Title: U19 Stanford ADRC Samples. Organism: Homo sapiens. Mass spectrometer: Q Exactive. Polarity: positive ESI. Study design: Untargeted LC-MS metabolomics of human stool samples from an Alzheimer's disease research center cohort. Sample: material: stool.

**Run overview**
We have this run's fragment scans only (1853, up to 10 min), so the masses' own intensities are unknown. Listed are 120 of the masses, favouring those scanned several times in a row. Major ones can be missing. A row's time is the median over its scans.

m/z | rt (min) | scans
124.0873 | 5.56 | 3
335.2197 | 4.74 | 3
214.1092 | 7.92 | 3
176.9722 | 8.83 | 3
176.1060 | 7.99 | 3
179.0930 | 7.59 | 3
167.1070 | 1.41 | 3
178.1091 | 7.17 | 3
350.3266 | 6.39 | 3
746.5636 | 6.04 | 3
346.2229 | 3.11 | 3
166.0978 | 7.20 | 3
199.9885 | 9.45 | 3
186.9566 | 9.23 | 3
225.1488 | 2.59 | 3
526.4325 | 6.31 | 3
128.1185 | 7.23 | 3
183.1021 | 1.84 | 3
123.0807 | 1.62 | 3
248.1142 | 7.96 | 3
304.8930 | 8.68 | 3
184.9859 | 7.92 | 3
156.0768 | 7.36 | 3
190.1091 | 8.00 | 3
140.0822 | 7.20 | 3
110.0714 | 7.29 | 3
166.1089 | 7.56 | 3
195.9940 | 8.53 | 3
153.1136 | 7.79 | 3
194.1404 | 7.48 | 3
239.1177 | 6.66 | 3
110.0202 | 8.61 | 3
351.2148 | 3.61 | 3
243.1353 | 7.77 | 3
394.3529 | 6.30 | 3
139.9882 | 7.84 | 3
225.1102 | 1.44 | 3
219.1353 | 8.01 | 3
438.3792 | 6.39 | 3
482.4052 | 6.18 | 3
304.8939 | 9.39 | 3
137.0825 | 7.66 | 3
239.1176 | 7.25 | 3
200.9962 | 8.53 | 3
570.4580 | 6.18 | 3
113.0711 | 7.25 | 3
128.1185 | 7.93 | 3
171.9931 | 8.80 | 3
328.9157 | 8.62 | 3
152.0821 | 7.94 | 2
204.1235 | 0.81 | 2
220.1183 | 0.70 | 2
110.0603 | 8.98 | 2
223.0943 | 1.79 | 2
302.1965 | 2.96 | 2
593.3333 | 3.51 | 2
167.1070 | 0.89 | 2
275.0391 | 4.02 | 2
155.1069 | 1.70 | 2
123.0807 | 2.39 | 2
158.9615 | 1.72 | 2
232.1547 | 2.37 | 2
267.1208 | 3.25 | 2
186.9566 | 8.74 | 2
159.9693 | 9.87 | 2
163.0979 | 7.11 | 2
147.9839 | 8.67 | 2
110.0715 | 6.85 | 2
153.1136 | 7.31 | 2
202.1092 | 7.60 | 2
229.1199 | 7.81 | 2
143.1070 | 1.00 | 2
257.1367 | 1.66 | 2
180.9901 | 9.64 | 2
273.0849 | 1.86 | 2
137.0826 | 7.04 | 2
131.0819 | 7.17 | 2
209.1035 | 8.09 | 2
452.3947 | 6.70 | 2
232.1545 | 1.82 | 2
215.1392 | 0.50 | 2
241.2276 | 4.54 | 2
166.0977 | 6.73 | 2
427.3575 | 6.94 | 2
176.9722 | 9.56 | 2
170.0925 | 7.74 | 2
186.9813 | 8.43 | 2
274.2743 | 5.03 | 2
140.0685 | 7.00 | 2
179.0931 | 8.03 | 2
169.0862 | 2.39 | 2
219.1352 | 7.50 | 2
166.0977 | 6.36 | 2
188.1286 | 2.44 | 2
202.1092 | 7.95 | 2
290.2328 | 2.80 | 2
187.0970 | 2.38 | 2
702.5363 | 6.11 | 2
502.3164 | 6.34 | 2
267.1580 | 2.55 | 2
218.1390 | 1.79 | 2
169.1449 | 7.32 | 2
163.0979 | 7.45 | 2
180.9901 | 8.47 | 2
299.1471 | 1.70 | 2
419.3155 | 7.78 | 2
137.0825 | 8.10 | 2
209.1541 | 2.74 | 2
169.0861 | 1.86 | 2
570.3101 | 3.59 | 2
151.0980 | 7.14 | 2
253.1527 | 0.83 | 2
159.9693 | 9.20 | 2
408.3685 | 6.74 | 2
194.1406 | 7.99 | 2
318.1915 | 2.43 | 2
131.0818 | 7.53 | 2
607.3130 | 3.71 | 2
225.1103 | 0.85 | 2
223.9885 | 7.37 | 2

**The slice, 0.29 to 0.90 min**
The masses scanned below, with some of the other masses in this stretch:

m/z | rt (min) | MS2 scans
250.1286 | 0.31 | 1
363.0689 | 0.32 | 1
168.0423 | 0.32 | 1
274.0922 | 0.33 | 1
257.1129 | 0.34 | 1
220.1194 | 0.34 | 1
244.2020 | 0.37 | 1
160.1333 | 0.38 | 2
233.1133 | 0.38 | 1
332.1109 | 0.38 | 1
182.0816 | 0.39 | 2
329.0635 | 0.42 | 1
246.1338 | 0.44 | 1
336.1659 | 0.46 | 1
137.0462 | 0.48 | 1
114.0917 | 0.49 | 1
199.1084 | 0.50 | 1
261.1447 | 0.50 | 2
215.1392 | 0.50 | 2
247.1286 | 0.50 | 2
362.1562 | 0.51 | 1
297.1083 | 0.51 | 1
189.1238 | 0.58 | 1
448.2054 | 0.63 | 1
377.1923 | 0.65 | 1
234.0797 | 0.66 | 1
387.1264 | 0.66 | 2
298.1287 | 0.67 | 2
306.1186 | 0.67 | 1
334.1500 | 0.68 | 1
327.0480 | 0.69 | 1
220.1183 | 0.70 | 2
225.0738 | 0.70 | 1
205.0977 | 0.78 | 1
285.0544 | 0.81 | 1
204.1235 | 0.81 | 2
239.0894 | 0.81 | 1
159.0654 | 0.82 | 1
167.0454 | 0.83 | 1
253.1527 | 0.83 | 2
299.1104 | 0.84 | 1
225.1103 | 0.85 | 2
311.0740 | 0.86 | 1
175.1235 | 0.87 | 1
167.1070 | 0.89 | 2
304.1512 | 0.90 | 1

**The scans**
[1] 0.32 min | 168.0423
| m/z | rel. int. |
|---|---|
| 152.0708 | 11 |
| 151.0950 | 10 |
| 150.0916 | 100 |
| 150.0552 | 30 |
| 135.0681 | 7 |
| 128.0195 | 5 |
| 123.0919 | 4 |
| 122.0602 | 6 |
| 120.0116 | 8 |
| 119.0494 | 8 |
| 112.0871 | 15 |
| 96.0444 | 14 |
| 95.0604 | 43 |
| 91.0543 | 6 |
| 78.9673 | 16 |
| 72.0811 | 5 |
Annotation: Best ion formula, uncertain: C6H11KNO2+. Another ion of the same compound would help confirm this. Some main peaks are unassigned, so the spectrum may be mixed.

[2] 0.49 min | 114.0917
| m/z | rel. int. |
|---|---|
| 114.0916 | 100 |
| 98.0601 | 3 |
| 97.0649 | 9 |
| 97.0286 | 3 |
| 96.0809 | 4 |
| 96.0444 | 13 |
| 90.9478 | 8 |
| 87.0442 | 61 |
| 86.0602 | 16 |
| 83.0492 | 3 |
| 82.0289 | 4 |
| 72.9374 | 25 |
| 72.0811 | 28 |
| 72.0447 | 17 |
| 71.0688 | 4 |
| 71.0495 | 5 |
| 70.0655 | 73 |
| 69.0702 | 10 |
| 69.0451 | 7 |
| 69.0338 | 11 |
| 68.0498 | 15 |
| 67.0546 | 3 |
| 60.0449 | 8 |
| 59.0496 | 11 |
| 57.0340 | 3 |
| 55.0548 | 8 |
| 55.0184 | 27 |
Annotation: Composition C6H12NO+; not identified further. Confidence 0.99.
Structure candidates for C6H13NO2 [M+H-H2O]+, most likely first:
22% Aminocaproic acid, NCCCCCC(=O)O
78% none of these
Peak formulas, by exact mass:
m/z 55.0184 C3H3O+ loss of C3H9N
m/z 55.0548 C4H7+ loss of C2H5NO
m/z 57.0340 C3H5O+ loss of C3H7N
m/z 59.0496 C3H7O+ loss of C3H5N
m/z 60.0449 C2H6NO+ loss of C4H6
m/z 67.0546 C5H7+ loss of CH5NO
m/z 68.0498 C4H6N+ loss of C2H6O
m/z 69.0338 C4H5O+ loss of C2H7N
m/z 69.0702 C5H9+ loss of CH3NO
m/z 70.0655 C4H8N+ loss of C2H4O
m/z 71.0495 C4H7O+ loss of C2H5N
m/z 72.0447 C3H6NO+ loss of C3H6
m/z 72.0811 C4H10N+ loss of C2H2O
m/z 83.0492 C5H7O+ loss of CH5N
m/z 86.0602 C4H8NO+ loss of C2H4
m/z 96.0809 C6H10N+ loss of H2O
m/z 97.0649 C6H9O+ loss of NH3
m/z 98.0601 C5H8NO+ loss of CH4
m/z 114.0916 C6H12NO+ (precursor)

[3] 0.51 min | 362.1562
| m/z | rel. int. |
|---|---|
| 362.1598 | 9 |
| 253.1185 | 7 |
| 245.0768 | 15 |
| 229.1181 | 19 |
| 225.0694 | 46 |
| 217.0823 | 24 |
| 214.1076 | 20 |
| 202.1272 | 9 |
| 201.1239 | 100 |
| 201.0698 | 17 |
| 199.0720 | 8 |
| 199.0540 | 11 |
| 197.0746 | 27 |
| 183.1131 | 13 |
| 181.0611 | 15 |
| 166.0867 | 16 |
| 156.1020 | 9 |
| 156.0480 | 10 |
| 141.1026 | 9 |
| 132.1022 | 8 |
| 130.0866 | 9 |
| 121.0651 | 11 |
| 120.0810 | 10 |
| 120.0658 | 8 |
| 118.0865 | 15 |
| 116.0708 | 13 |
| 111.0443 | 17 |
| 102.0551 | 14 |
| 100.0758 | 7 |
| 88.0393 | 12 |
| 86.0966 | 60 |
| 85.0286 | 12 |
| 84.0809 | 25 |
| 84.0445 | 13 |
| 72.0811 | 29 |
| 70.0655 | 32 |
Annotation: Best ion formula, uncertain: C14H24N3O8+. Confidence 0.61.
Structure candidates for C14H23N3O8 [M+H]+, most likely first:
10% Asp-Ile-Asp, CCC(C)C(NC(=O)C(N)CC(=O)O)C(=O)NC(CC(=O)O)C(=O)O
7% Leu-Asp-Asp, CC(C)CC(N)C(=O)NC(CC(=O)O)C(=O)NC(CC(=O)O)C(=O)O
6% Ile-Asp-Asp, CCC(C)C(N)C(=O)NC(CC(=O)O)C(=O)NC(CC(=O)O)C(=O)O
6% CC1(N(CC(=O)O)CC(=O)O)CN(CC(=O)O)CCN(CC(=O)O)C1
5% Val-Glu-Asp, CC(C)C(N)C(=O)NC(CCC(=O)O)C(=O)NC(CC(=O)O)C(=O)O
66% none of these
Peak formulas, by exact mass:
m/z 70.0655 C4H8N+
m/z 72.0811 C4H10N+
m/z 84.0445 C4H6NO+
m/z 84.0809 C5H10N+
m/z 85.0286 C4H5O2+
m/z 86.0966 C5H12N+
m/z 88.0393 C3H6NO2+
m/z 100.0758 C5H10NO+
m/z 102.0551 C4H8NO2+
m/z 111.0443 C6H7O2+
m/z 116.0708 C5H10NO2+
m/z 118.0865 C5H12NO2+
m/z 120.0658 C4H10NO3+
m/z 120.0810 C8H10N+
m/z 121.0651 C8H9O+
m/z 130.0866 C6H12NO2+
m/z 132.1022 C6H14NO2+
m/z 141.1026 C7H13N2O+
m/z 156.1020 C8H14NO2+
m/z 166.0867 C9H12NO2+
m/z 181.0611 C8H9N2O3+
m/z 183.1131 C9H15N2O2+
m/z 199.0720 C8H11N2O4+
m/z 201.1239 C9H17N2O3+
m/z 214.1076 C10H16NO4+
m/z 217.0823 C8H13N2O5+
m/z 229.1181 C10H17N2O4+
m/z 245.0768 C9H13N2O6+
m/z 253.1185 C12H17N2O4+
m/z 362.1598 C14H24N3O8+ (precursor)

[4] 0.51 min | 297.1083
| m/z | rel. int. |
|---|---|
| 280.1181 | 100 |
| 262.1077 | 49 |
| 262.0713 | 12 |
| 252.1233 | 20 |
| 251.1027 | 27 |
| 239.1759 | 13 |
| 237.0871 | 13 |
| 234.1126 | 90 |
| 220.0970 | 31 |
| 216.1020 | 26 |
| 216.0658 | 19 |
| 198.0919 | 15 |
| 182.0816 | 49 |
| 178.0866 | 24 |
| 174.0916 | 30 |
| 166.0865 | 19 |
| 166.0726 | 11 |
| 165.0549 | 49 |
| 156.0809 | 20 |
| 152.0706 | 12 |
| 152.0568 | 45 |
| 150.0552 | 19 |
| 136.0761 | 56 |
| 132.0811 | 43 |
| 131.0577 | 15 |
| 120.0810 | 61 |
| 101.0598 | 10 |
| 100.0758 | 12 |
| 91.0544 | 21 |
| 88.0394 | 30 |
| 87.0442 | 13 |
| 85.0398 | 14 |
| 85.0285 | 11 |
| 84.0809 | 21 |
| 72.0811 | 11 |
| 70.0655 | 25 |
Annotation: Ion C13H17N2O6+, likely [M+H]+ of C13H16N2O6; structure open. Confidence 0.95.
Structure candidates for C13H16N2O6 [M+H]+, most likely first:
28% Aspartyltyrosine, NC(CC(=O)O)C(=O)NC(Cc1ccc(O)cc1)C(=O)O
72% none of these
Peak formulas, by exact mass:
m/z 70.0655 C4H8N+
m/z 72.0811 C4H10N+
m/z 84.0809 C5H10N+
m/z 85.0285 C4H5O2+
m/z 85.0398 C3H5N2O+
m/z 87.0442 C4H7O2+
m/z 88.0394 C3H6NO2+
m/z 91.0544 C7H7+
m/z 100.0758 C5H10NO+
m/z 101.0598 C5H9O2+
m/z 120.0810 C8H10N+
m/z 132.0811 C9H10N+
m/z 136.0761 C8H10NO+
m/z 150.0552 C8H8NO2+
m/z 152.0706 C8H10NO2+
m/z 156.0809 C11H10N+
m/z 165.0549 C9H9O3+
m/z 166.0865 C9H12NO2+
m/z 174.0916 C11H12NO+
m/z 178.0866 C10H12NO2+
m/z 182.0816 C9H12NO3+
m/z 216.0658 C12H10NO3+
m/z 220.0970 C12H14NO3+ loss of CH3NO3
m/z 237.0871 C11H13N2O4+ loss of C2H4O2
m/z 251.1027 C12H15N2O4+ loss of CH2O2
m/z 262.0713 C13H12NO5+ loss of H2O + NH3

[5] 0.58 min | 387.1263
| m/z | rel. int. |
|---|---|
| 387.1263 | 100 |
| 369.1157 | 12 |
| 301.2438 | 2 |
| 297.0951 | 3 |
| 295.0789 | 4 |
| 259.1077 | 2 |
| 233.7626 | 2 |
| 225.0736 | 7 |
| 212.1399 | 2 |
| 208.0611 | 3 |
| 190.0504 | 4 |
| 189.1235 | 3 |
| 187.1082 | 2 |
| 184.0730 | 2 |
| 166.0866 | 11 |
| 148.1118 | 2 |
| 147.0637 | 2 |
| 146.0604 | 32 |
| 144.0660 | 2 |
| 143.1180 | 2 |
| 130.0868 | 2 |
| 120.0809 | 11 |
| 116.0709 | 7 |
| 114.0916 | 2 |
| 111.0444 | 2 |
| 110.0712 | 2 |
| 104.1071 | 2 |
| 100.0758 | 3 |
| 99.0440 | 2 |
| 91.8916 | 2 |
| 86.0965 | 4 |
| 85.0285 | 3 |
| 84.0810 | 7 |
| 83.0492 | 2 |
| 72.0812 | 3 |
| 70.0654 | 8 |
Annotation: Mass differences fit H2O to 369.1157, C6H10O5 to 225.0736. Tentative formulas, best first: C13H19N6O8+ 0.52. If right, neutral C13H18N6O8, [M+H]+. If C13H19N6O8+: fragments: 369.1157 C13H17N6O7+, 297.0951 C10H13N6O5+, 295.0789 C10H11N6O5+, 225.0736 C7H9N6O3+, 212.1399 C10H18N3O2+, 208.0611 C10H10NO4+, 190.0504 C10H8NO3+, 187.1082 C8H15N2O3+, 166.0866 C9H12NO2+, 148.1118 C10H14N+, 146.0604 C9H8NO+, 144.0660 C6H10NO3+, 143.1180 C7H15N2O+, 130.0868 C6H12NO2+, 120.0809 C8H10N+, 116.0709 C5H10NO2+, 114.0916 C6H12NO+, 111.0444 C6H7O2+, 110.0712 C5H8N3+, 104.1071 C5H14NO+, 100.0758 C5H10NO+, 99.0440 C5H7O2+, 86.0965 C5H12N+, 85.0285 C4H5O2+, 84.0810 C5H10N+, 83.0492 C5H7O+, 72.0812 C4H10N+, 70.0654 C4H8N+.

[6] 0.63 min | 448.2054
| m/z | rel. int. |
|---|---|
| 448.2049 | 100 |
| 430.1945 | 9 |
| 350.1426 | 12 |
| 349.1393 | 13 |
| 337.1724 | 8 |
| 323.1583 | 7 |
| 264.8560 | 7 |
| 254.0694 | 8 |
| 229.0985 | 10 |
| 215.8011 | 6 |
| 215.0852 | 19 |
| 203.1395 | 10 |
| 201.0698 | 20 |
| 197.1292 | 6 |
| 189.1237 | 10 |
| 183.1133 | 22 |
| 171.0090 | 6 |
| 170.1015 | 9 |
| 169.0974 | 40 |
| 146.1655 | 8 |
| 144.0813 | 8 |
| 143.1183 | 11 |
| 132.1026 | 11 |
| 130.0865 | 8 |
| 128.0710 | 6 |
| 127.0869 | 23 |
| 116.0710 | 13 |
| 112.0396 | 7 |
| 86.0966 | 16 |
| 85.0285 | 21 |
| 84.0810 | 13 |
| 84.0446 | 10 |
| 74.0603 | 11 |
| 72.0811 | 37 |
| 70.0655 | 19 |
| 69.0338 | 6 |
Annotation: Mass differences fit H2O to 430.1945. Small ions: 169.0974 C8H13N2O2+, 146.1655 C7H20N3+, 144.0813 C10H10N+, 143.1183 C7H15N2O+, 132.1026 C6H14NO2+, 130.0865 C6H12NO2+, 128.0710 C6H10NO2+, 127.0869 C6H11N2O+, 116.0710 C5H10NO2+, 112.0396 C5H6NO2+, 86.0966 C5H12N+, 85.0285 C4H5O2+, 84.0810 C5H10N+, 84.0446 C4H6NO+, 74.0603 C3H8NO+, 72.0811 C4H10N+, 70.0655 C4H8N+, 69.0338 C4H5O+. Commonly read as 86.0966 (leucine or isoleucine immonium), 84.0810 (lysine or pipecolate immonium), 84.0446 (glutamate or glutamine fragment), though other structures fit. Tentative formulas, best first: C17H30N5O9+ 0.10.

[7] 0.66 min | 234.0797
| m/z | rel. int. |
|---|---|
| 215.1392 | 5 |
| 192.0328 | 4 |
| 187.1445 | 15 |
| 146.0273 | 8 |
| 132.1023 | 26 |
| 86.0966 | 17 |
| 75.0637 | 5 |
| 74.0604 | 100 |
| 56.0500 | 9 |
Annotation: Tentative formulas, best first: C9H16NO4S+ 0.86. If C9H16NO4S+: peaks explained: 192.0328 C6H10NO4S+, 146.0273 C5H8NO2S+, 132.1023 C6H14NO2+, 86.0966 C5H12N+, 74.0604 C3H8NO+, 56.0500 C3H6N+.

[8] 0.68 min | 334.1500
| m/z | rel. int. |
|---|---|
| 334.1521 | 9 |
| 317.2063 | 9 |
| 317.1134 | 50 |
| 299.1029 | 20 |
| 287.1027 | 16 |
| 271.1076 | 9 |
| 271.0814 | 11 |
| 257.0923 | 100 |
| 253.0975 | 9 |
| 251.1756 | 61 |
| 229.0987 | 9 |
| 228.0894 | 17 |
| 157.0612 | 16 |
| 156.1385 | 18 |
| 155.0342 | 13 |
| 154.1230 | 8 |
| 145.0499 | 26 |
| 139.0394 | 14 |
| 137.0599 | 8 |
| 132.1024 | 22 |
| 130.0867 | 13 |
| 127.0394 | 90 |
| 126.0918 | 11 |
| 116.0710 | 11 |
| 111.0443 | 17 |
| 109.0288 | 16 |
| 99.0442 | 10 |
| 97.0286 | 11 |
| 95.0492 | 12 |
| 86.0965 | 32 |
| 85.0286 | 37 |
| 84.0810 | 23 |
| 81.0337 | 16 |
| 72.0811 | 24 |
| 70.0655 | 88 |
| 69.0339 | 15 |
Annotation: Best ion formula, uncertain: C14H24NO8+. Confidence 0.70.
Structure candidates for C14H20O8 [M+NH4]+, most likely first:
7% vanilloloside, COc1cc(CO)ccc1OC1OC(CO)C(O)C(O)C1O
4% C=CCOC1OC(COC(C)=O)C(OC(C)=O)C1OC(C)=O
89% none of these
Peak formulas, by exact mass:
m/z 69.0339 C4H5O+
m/z 70.0655 C4H8N+
m/z 72.0811 C4H10N+
m/z 81.0337 C5H5O+
m/z 84.0810 C5H10N+
m/z 85.0286 C4H5O2+
m/z 86.0965 C5H12N+
m/z 95.0492 C6H7O+
m/z 97.0286 C5H5O2+
m/z 99.0442 C5H7O2+
m/z 109.0288 C6H5O2+
m/z 111.0443 C6H7O2+
m/z 116.0710 C5H10NO2+
m/z 126.0918 C7H12NO+
m/z 127.0394 C6H7O3+
m/z 130.0867 C6H12NO2+
m/z 132.1024 C6H14NO2+
m/z 137.0599 C8H9O2+
m/z 139.0394 C7H7O3+
m/z 145.0499 C6H9O4+
m/z 154.1230 C9H16NO+
m/z 155.0342 C7H7O4+
m/z 156.1385 C9H18NO+
m/z 271.0814 C12H15O7+
m/z 334.1521 C14H24NO8+ (precursor)

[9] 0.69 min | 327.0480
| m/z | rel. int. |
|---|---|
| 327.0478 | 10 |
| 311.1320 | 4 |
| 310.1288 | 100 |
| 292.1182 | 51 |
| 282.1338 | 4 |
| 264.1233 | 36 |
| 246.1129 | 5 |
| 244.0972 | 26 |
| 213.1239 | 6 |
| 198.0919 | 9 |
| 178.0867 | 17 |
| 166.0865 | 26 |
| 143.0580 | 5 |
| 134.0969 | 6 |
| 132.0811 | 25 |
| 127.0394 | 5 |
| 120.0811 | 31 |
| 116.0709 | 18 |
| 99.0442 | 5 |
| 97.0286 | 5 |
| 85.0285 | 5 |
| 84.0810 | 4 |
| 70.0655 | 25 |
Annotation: Small ions: 120.0811 C8H10N+, 116.0709 C5H10NO2+, 97.0286 C5H5O2+, 70.0655 C4H8N+. Commonly read as 120.0811 (phenylalanine immonium), 70.0655 (proline immonium), though other structures fit.

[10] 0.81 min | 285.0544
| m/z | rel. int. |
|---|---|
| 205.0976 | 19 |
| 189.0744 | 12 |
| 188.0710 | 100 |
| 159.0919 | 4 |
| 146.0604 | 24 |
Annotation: [M+H]+ of C11H12N2O5S, probably 3-(1H-indol-3-yl)-2-(sulfoamino)propanoic acid, O=C(O)C(Cc1c[nH]c2ccccc12)NS(=O)(=O)O. Confidence 0.71.
Structure candidates for C11H12N2O5S [M+H]+, most likely first:
71% 3-(1H-indol-3-yl)-2-(sulfoamino)propanoic acid, O=C(O)C(Cc1c[nH]c2ccccc12)NS(=O)(=O)O
29% none of these
Peak formulas, by exact mass:
m/z 146.0604 C9H8NO+
m/z 159.0919 C10H11N2+ tryptophan immonium
m/z 188.0710 C11H10NO2+ from *C(Cc1c[nH]c2ccccc12)C(=O)O
m/z 205.0976 C11H13N2O2+ from *NC(Cc1c[nH]c2ccccc12)C(=O)O

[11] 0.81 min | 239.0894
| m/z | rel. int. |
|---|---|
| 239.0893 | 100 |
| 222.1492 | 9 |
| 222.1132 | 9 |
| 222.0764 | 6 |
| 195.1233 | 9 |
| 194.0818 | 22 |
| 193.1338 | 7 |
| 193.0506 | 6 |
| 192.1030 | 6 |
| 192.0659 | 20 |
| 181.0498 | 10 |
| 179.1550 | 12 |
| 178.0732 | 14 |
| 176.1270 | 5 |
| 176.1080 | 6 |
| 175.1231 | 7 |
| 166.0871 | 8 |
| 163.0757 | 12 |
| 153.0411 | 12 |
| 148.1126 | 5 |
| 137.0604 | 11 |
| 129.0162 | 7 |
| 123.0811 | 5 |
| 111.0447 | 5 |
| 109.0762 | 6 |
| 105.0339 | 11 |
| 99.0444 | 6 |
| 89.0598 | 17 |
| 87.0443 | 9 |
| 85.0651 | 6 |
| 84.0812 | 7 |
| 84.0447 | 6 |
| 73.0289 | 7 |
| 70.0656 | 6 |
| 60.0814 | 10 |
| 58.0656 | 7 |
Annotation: Small ions: 166.0871 C9H12NO2+, 123.0811 C8H11O+, 111.0447 C6H7O2+, 109.0762 C6H9N2+, 99.0444 C5H7O2+, 89.0598 C4H9O2+, 87.0443 C4H7O2+, 85.0651 C5H9O+, 84.0812 C5H10N+, 84.0447 C4H6NO+, 73.0289 C3H5O2+, 70.0656 C4H8N+, 60.0814 C3H10N+, 58.0656 C3H8N+. Commonly read as 89.0598 (polyethylene glycol unit), 84.0812 (lysine or pipecolate immonium), 84.0447 (glutamate or glutamine fragment), though other structures fit.

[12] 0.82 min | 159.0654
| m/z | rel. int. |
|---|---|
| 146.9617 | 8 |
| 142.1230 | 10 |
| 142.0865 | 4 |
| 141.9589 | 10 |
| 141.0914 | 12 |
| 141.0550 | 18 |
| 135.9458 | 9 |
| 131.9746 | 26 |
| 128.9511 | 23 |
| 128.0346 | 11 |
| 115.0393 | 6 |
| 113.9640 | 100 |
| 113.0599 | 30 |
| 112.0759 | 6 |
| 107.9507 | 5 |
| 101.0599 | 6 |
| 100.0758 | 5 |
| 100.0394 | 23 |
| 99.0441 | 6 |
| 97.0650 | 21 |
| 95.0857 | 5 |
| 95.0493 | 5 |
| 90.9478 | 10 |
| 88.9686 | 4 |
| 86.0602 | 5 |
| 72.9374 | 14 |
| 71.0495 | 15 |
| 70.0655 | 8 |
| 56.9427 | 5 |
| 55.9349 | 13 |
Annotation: Ion C7H11O4+, likely [M+H]+ of C7H10O4; structure open. Some main peaks are unassigned, so the spectrum may be mixed.

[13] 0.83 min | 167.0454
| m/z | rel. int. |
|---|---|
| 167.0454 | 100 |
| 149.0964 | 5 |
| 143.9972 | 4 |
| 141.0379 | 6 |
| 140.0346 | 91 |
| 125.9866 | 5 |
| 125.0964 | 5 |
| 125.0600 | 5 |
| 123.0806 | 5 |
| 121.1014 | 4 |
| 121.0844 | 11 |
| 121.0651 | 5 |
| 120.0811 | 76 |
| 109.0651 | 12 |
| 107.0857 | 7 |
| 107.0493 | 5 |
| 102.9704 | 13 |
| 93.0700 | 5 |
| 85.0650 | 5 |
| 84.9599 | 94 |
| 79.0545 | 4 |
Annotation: Ion C7H7N2O3+, likely [M+H]+ of C7H6N2O3; structure open. Some main peaks are unassigned, so the spectrum may be mixed.

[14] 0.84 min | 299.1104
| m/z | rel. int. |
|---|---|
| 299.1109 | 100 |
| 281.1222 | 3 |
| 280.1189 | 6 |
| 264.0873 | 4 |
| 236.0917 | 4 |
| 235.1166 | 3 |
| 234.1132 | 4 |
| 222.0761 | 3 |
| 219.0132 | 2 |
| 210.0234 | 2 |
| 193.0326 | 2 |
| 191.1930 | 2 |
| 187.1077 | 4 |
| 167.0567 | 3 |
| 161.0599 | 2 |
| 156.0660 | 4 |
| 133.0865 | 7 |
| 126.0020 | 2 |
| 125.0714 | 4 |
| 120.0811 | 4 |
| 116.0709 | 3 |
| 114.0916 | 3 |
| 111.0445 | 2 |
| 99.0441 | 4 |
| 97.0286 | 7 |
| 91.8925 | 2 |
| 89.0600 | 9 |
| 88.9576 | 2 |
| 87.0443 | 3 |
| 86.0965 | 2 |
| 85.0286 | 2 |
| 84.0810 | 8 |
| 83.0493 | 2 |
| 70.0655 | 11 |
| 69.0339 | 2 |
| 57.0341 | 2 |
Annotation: Small ions: 167.0567 C6H7N4O2+, 156.0660 C7H10NO3+, 133.0865 C6H13O3+, 125.0714 C6H9N2O+, 120.0811 C8H10N+, 116.0709 C5H10NO2+, 114.0916 C6H12NO+, 111.0445 C6H7O2+, 99.0441 C5H7O2+, 97.0286 C5H5O2+, 89.0600 C4H9O2+, 87.0443 C4H7O2+, 86.0965 C5H12N+, 85.0286 C4H5O2+, 84.0810 C5H10N+, 83.0493 C5H7O+, 70.0655 C4H8N+, 69.0339 C4H5O+, 57.0341 C3H5O+. Commonly read as 133.0865 (polyethylene glycol unit), 120.0811 (phenylalanine immonium), 89.0600 (polyethylene glycol unit), though other structures fit. Tentative formulas, best first: C10H15N6O5+ 0.18.

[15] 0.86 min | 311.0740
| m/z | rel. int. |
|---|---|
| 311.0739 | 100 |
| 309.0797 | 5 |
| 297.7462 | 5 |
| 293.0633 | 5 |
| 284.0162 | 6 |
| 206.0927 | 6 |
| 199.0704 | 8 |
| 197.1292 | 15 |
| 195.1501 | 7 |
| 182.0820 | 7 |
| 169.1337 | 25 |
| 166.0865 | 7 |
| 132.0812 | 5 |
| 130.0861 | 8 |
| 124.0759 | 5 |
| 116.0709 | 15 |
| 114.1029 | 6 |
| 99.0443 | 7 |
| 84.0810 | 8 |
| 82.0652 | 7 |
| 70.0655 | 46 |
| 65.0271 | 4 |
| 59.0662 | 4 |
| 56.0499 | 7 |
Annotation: Mass differences fit H2O to 293.0633. Small ions: 132.0812 C9H10N+, 130.0861 C6H12NO2+, 124.0759 C7H10NO+, 116.0709 C5H10NO2+, 114.1029 C5H12N3+, 99.0443 C5H7O2+, 84.0810 C5H10N+, 82.0652 C5H8N+, 70.0655 C4H8N+, 56.0499 C3H6N+. Commonly read as 84.0810 (lysine or pipecolate immonium), 70.0655 (proline immonium), though other structures fit. Tentative formulas, best first: C10H19N2O5S2+ 0.14.

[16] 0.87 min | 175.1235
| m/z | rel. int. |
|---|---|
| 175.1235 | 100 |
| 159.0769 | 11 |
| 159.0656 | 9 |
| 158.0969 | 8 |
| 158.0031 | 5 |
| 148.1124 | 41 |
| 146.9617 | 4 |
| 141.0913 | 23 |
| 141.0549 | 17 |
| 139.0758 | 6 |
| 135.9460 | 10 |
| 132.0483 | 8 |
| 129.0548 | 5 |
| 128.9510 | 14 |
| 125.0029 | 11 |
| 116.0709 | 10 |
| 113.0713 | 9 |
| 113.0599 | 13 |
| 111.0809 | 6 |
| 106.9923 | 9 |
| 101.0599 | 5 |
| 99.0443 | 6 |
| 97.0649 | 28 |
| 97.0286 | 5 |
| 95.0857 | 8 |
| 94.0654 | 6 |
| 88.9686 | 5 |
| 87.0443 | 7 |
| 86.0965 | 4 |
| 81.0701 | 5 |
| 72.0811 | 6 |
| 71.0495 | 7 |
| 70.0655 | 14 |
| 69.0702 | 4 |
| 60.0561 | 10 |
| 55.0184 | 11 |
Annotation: Best ion formula, uncertain: C11H15N2+. This scan alone may not settle the call.

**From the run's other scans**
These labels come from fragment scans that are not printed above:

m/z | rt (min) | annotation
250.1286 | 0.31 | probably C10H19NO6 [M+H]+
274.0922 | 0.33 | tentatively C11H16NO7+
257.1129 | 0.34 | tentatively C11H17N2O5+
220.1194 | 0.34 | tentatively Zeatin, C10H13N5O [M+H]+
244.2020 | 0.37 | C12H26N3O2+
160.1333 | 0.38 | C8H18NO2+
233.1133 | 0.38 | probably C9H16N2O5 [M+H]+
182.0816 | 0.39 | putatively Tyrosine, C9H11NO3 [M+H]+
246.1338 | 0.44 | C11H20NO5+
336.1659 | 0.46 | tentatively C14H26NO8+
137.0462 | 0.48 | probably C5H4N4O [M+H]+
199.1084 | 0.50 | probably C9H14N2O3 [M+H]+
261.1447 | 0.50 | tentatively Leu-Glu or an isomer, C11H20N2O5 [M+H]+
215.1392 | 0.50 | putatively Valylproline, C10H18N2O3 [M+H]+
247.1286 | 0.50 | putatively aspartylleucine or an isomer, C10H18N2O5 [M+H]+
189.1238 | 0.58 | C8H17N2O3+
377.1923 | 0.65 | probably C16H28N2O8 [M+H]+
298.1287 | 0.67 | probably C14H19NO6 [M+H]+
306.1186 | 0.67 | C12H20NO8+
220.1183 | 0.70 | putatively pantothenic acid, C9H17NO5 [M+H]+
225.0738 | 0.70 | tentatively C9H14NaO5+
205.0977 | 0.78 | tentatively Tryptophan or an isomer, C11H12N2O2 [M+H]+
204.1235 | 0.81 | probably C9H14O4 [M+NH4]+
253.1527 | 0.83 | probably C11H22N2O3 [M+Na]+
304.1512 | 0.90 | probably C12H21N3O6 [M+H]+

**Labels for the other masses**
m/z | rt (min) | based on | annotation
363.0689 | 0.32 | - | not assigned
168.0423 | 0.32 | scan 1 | tentatively C6H11KNO2+ (the spectrum may be mixed)
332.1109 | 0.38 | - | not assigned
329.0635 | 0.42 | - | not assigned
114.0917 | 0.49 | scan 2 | C6H12NO+
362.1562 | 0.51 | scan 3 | tentatively C14H24N3O8+
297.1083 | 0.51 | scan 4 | probably C13H16N2O6 [M+H]+
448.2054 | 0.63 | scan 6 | not assigned
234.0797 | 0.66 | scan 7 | not assigned
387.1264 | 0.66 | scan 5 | not assigned
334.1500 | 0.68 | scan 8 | tentatively C14H24NO8+
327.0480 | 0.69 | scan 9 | not assigned
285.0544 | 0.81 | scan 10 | likely 3-(1H-indol-3-yl)-2-(sulfoamino)propanoic acid, C11H12N2O5S [M+H]+
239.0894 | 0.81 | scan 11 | not assigned
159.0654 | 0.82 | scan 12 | probably C7H10O4 [M+H]+ (the spectrum may be mixed)
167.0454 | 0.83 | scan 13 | probably C7H6N2O3 [M+H]+ (the spectrum may be mixed)
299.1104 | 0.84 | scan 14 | not assigned
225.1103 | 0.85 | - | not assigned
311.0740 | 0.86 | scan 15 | not assigned
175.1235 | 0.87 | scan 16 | tentatively C11H15N2+
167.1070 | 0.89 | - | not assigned